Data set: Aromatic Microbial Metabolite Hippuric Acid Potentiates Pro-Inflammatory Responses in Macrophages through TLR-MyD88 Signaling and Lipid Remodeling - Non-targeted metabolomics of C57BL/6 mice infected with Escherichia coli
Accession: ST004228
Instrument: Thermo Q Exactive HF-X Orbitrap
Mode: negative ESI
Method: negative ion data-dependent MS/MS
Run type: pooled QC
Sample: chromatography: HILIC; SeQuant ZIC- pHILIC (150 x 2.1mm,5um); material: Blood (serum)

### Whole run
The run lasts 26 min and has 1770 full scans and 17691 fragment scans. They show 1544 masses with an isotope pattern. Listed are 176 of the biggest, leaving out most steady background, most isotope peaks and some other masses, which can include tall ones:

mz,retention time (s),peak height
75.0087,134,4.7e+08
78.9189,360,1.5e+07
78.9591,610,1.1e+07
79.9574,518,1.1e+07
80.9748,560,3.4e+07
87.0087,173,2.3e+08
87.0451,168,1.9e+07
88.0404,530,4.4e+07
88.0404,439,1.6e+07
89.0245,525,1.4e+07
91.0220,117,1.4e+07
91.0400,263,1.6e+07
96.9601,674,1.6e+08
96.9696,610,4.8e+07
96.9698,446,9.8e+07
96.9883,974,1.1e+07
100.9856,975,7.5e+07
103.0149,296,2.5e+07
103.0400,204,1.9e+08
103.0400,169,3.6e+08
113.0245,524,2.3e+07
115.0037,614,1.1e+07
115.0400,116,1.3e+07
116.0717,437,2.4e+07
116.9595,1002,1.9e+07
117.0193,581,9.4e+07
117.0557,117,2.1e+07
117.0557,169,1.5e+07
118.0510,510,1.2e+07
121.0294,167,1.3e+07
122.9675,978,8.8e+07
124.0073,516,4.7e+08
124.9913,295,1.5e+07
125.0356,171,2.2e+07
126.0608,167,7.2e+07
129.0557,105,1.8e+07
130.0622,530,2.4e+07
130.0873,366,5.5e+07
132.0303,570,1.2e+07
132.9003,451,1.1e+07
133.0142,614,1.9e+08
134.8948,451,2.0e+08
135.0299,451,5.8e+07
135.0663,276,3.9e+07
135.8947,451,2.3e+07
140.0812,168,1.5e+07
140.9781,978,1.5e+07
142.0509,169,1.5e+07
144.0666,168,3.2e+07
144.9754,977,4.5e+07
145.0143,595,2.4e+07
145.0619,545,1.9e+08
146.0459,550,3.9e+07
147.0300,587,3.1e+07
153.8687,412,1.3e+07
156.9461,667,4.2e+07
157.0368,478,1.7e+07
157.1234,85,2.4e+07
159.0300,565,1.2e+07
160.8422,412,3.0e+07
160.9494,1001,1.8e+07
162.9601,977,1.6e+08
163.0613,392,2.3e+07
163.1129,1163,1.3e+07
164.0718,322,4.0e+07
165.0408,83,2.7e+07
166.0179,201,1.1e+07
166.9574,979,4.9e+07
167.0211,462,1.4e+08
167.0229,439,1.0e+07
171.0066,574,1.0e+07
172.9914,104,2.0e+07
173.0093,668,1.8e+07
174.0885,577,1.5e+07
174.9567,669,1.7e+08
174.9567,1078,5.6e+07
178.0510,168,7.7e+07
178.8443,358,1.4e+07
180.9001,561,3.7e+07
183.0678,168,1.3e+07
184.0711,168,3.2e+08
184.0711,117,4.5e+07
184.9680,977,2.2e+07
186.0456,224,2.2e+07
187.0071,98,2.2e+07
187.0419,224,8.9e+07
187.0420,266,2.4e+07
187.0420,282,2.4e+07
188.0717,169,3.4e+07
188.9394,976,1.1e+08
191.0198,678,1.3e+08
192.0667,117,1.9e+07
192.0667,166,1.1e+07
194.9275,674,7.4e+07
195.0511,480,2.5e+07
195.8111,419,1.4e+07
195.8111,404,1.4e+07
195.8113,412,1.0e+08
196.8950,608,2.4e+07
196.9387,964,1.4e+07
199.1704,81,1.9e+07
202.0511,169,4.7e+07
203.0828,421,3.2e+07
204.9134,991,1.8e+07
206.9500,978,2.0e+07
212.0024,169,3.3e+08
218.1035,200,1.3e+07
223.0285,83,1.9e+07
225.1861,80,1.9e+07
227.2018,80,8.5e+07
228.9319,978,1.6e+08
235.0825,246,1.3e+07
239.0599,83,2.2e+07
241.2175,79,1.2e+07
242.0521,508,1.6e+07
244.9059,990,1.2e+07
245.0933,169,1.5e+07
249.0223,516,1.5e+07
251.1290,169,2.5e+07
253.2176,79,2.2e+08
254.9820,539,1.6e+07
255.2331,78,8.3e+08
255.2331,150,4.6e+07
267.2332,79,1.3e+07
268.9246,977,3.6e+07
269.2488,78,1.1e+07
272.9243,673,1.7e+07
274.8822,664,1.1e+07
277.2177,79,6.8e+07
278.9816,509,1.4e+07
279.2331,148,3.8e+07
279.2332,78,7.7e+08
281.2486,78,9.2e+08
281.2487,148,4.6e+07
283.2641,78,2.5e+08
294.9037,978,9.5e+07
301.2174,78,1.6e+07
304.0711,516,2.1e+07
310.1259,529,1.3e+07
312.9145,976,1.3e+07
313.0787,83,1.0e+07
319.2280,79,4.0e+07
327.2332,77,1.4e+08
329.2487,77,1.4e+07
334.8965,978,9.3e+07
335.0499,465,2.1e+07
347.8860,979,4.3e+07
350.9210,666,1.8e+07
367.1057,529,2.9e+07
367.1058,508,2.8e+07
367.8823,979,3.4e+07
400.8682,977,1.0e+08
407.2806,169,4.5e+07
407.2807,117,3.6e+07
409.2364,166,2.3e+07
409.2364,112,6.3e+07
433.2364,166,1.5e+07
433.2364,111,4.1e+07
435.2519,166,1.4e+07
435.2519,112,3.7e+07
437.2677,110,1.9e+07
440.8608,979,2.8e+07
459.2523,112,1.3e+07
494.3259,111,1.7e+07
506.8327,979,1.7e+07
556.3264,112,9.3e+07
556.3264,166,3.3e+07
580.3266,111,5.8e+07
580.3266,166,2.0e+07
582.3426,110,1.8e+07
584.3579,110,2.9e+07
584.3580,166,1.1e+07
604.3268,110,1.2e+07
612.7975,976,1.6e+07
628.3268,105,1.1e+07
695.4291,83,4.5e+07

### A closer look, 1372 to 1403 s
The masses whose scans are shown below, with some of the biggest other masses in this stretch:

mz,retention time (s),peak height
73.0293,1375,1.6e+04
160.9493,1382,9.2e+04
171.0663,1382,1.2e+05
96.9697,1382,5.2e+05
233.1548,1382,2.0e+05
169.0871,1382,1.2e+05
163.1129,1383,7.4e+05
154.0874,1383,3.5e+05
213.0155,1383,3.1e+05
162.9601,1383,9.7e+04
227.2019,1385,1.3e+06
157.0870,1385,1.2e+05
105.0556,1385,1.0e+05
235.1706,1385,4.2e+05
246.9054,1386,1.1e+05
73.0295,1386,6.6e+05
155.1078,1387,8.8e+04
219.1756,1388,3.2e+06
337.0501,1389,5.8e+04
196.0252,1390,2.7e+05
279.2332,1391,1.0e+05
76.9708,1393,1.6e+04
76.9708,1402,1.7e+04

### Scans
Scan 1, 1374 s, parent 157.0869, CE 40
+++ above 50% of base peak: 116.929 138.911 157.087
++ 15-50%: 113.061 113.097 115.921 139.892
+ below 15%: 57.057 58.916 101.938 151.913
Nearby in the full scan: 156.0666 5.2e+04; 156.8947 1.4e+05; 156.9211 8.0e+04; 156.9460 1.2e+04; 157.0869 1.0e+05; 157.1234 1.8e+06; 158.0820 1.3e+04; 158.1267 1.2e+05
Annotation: C8H13O3-; most likely C8H14O3 as [M-H]-. No structure assigned. The spectrum may be mixed.

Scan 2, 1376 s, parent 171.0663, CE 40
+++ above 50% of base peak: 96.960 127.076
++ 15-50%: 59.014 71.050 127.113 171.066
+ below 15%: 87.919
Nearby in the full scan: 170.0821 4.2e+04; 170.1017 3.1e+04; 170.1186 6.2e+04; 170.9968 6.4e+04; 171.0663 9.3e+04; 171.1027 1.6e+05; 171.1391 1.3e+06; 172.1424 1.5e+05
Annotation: Ion formula C8H11O4-; adduct and structure open. (p = 0.96).
Assigned peaks: 171.066 precursor; 127.076 C7H11O2- loss of CO2; 71.050 C4H7O-; 59.014 C2H3O2-

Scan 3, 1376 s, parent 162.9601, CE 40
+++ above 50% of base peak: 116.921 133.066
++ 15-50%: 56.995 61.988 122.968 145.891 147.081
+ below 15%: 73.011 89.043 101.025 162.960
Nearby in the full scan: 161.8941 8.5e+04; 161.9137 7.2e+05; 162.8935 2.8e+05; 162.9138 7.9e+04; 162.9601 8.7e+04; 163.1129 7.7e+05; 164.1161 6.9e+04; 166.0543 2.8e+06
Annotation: Unassigned. The spectrum may be mixed.

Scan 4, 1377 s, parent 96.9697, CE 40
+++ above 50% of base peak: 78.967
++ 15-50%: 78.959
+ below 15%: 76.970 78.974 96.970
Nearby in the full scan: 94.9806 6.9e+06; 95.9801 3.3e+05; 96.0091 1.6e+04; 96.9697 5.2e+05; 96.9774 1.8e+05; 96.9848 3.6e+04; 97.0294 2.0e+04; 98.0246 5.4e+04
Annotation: Reads as inorganic or metal-containing ion. (p = 0.80)

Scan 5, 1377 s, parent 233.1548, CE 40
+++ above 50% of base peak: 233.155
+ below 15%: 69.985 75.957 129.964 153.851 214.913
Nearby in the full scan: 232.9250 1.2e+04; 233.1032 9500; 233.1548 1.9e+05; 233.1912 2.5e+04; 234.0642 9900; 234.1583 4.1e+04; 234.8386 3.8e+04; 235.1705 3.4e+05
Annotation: Ion formula probably C15H21O2-.

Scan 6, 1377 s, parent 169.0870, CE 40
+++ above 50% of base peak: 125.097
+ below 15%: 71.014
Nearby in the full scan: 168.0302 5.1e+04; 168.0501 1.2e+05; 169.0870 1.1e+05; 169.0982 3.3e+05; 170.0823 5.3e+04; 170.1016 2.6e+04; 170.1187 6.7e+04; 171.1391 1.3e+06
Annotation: C9H13O3-; most likely C9H14O3 as [M-H]-. No structure assigned. (p = 0.97).
Assigned peaks: 125.097 C8H13O- loss of CO2; 71.014 C3H3O2- loss of C6H10O
Structure candidates for C9H14O3 [M-H]-, most likely first: CC(=O)C1CC(C(=O)O)C1(C)C: 0.10; 2,2-dimethyl-4-oxocyclohexane-1-carboxylic acid, CC1(C)CC(=O)CCC1C(=O)O: 0.08; 3,3-dimethyl-4-oxocyclohexane-1-carboxylic acid, CC1(C)CC(C(=O)O)CCC1=O: 0.05; 2,2-dimethyl-5-oxocyclohexane-1-carboxylic acid, CC1(C)CCC(=O)CC1C(=O)O: 0.04; 1-methyl-2-oxabicyclo[2.2.2]octane-3-carboxylic acid, CC12CCC(CC1)C(C(=O)O)O2: 0.03; not listed: 0.70

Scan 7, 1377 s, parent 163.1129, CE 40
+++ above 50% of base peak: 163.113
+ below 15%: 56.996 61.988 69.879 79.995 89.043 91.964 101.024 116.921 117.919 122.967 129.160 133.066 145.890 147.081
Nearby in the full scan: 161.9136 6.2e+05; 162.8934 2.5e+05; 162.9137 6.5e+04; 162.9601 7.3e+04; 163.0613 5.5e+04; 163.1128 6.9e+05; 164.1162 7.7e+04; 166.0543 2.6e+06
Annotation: Ion formula C11H15O-; adduct and structure open.

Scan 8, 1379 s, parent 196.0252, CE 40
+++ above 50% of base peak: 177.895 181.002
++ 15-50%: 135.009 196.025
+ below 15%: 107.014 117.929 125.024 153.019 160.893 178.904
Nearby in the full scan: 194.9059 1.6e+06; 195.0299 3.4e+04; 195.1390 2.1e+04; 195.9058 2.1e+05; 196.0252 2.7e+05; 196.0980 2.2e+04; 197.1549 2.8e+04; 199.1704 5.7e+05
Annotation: C8H6NO5-; most likely C8H7NO5 as [M-H]-. No structure assigned. (p = 1.00).
Assigned peaks: 196.025 precursor; 153.019 C7H5O4- loss of HNCO; 125.024 C6H5O3- loss of C2HNO2
Structure candidates for C8H7NO5 [M-H]-, most likely first: 5-Nitrovanillin, COc1cc(C=O)cc([N+](=O)[O-])c1O: 0.60; (4-hydroxy-3-methoxyphenyl)-nitromethanone, COc1cc(C(=O)[N+](=O)[O-])ccc1O: 0.03; not listed: 0.37

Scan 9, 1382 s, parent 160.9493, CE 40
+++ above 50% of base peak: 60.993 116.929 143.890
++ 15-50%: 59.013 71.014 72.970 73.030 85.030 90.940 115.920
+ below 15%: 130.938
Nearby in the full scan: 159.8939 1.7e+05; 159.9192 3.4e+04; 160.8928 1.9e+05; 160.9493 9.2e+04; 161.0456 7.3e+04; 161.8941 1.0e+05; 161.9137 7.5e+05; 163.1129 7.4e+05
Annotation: Reads as inorganic or metal-containing ion. (p = 0.80) The spectrum may be mixed.

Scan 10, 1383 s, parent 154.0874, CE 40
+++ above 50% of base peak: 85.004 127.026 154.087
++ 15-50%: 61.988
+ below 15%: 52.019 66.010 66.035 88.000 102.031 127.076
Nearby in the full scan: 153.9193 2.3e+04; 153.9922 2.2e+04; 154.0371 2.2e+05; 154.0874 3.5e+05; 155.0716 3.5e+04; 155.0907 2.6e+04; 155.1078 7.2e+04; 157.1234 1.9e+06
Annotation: Not annotated.

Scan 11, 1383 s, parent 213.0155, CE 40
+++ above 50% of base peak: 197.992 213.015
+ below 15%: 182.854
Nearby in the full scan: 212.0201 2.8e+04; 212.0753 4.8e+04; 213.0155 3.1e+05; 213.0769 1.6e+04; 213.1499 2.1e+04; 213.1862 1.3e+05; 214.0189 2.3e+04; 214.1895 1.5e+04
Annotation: C7H5N2O6-; most likely C7H6N2O6 as [M-H]-. No structure assigned. (p = 0.90)

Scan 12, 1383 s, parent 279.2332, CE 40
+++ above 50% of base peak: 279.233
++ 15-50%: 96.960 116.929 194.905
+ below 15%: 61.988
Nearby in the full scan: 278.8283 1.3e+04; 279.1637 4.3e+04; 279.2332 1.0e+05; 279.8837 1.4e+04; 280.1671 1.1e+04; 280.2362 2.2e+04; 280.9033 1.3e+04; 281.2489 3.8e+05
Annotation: Ion formula probably C18H31O2-.

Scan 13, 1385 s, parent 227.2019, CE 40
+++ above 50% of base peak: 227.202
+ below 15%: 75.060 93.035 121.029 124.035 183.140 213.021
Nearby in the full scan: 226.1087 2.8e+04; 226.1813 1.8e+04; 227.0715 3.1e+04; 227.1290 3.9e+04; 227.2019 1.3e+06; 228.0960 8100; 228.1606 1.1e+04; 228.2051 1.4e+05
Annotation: Ion formula C14H27O2-; adduct and structure open. This scan alone may not settle the call.

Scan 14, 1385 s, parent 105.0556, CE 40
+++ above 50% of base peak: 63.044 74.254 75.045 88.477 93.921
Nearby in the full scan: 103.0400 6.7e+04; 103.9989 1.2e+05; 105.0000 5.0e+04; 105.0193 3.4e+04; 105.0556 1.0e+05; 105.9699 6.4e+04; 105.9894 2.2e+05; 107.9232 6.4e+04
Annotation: Ion formula probably C4H9O3-. Some main peaks are unassigned, so the spectrum may be mixed.

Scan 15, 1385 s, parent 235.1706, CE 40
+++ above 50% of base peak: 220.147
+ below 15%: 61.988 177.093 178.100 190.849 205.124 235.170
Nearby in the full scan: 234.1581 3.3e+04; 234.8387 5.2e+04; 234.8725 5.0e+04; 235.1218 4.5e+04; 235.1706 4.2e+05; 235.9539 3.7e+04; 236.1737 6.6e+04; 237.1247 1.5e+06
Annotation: C15H23O2-; most likely C15H24O2 as [M-H]-. No structure assigned. (p = 1.00).
Assigned peaks: 235.170 precursor; 220.147 C14H20O2-•; 205.124 C13H17O2- loss of C2H6; 177.093 C11H13O2- loss of C4H10
Structure candidates for C15H24O2 [M-H]-, most likely first: 2,6-di-tert-butyl-4-methoxyphenol, COc1cc(C(C)(C)C)c(O)c(C(C)(C)C)c1: 0.31; 2,5-Di-tert-butyl-4-methoxyphenol, COc1cc(C(C)(C)C)c(O)cc1C(C)(C)C: 0.16; not listed: 0.53

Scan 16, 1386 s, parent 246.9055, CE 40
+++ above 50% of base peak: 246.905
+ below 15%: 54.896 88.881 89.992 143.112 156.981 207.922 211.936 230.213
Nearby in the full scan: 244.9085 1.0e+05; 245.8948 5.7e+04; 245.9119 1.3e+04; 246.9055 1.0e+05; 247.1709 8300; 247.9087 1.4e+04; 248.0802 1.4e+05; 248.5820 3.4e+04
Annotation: Reads as inorganic or metal-containing ion. (p = 0.65)

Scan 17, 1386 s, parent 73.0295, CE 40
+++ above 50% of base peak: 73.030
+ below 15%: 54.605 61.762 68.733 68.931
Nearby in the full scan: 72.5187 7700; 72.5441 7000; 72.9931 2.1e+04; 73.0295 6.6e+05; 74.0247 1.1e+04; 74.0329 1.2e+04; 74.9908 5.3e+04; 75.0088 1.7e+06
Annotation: Ion formula C3H5O2-; adduct and structure open. Possibly formed in the source.

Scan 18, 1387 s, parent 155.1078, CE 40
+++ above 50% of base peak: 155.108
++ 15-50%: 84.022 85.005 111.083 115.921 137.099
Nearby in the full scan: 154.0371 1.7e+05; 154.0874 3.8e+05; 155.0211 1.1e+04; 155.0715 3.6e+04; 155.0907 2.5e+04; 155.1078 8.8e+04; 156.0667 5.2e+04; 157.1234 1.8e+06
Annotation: A weak lead: FA 9:1, C9H16O2, [M-H]-.

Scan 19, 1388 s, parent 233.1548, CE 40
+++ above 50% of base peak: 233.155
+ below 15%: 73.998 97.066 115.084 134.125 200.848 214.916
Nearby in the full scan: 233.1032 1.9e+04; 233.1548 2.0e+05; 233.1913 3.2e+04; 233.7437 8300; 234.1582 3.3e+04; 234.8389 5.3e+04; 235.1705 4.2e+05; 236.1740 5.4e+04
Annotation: Ion formula probably C15H21O2-.

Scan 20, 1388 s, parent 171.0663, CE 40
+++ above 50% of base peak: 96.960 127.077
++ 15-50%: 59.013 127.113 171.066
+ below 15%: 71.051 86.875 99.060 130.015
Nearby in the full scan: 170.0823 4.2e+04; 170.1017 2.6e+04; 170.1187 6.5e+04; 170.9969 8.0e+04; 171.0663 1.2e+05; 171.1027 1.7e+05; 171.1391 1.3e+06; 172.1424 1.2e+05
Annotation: Ion formula C8H11O4-; adduct and structure open. The spectrum may be mixed.

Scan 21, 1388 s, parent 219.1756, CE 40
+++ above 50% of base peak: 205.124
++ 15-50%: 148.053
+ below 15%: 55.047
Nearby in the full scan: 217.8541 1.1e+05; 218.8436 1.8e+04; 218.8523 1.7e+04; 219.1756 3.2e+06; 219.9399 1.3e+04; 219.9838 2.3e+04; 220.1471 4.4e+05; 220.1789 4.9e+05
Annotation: Ion formula probably C15H23O-. Some main peaks are unassigned, so the spectrum may be mixed.

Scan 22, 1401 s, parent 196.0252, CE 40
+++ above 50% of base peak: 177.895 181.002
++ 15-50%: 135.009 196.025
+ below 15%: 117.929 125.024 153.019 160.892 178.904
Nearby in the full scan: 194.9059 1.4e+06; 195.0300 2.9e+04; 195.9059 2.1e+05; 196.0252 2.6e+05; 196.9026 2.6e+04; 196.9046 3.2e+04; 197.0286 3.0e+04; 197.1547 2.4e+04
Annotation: C8H6NO5-; most likely C8H7NO5 as [M-H]-. No structure assigned. (p = 1.00).
Assigned peaks: 196.025 precursor; 153.019 C7H5O4- loss of HNCO; 125.024 C6H5O3- loss of C2HNO2
Structure candidates for C8H7NO5 [M-H]-, most likely first: 5-Nitrovanillin, COc1cc(C=O)cc([N+](=O)[O-])c1O: 0.60; (4-hydroxy-3-methoxyphenyl)-nitromethanone, COc1cc(C(=O)[N+](=O)[O-])ccc1O: 0.03; not listed: 0.37

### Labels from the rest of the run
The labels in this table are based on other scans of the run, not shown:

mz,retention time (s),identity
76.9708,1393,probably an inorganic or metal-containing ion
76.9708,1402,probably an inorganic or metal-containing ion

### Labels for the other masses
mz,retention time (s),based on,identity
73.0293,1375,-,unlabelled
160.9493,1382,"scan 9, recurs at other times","probably an inorganic or metal-containing ion (perhaps background, or a peak's tail)"
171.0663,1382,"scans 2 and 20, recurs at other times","C8H11O4- (perhaps background, or a peak's tail)"
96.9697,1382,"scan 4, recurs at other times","probably an inorganic or metal-containing ion (perhaps background, or a peak's tail)"
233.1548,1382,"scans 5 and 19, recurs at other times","tentatively C15H21O2- (perhaps background, or a peak's tail)"
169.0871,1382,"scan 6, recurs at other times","probably C9H14O3 [M-H]- (perhaps background, or a peak's tail)"
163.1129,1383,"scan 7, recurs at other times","probably C11H15O- (perhaps background, or a peak's tail)"
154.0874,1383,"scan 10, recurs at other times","unlabelled (perhaps background, or a peak's tail)"
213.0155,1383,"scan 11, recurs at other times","probably C7H6N2O6 [M-H]- (perhaps background, or a peak's tail)"
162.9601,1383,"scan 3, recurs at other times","unlabelled (perhaps background, or a peak's tail)"
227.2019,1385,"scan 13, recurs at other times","probably C14H27O2- (perhaps background, or a peak's tail)"
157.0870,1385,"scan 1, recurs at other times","probably C8H14O3 [M-H]- (the spectrum may be mixed) (perhaps background, or a peak's tail)"
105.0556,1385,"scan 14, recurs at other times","tentatively C4H9O3- (the spectrum may be mixed) (perhaps background, or a peak's tail)"
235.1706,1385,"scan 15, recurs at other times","probably C15H24O2 [M-H]- (perhaps background, or a peak's tail)"
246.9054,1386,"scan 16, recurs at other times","probably an inorganic or metal-containing ion (perhaps background, or a peak's tail)"
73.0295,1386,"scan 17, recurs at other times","probably C3H5O2- (perhaps background, or a peak's tail)"
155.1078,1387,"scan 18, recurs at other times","tentatively FA 9:1, C9H16O2 [M-H]- (perhaps background, or a peak's tail)"
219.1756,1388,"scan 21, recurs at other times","tentatively C15H23O- (the spectrum may be mixed) (perhaps background, or a peak's tail)"
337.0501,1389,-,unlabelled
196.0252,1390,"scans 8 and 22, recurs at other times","probably C8H7NO5 [M-H]- (perhaps background, or a peak's tail)"
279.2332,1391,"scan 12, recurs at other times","tentatively C18H31O2- (perhaps background, or a peak's tail)"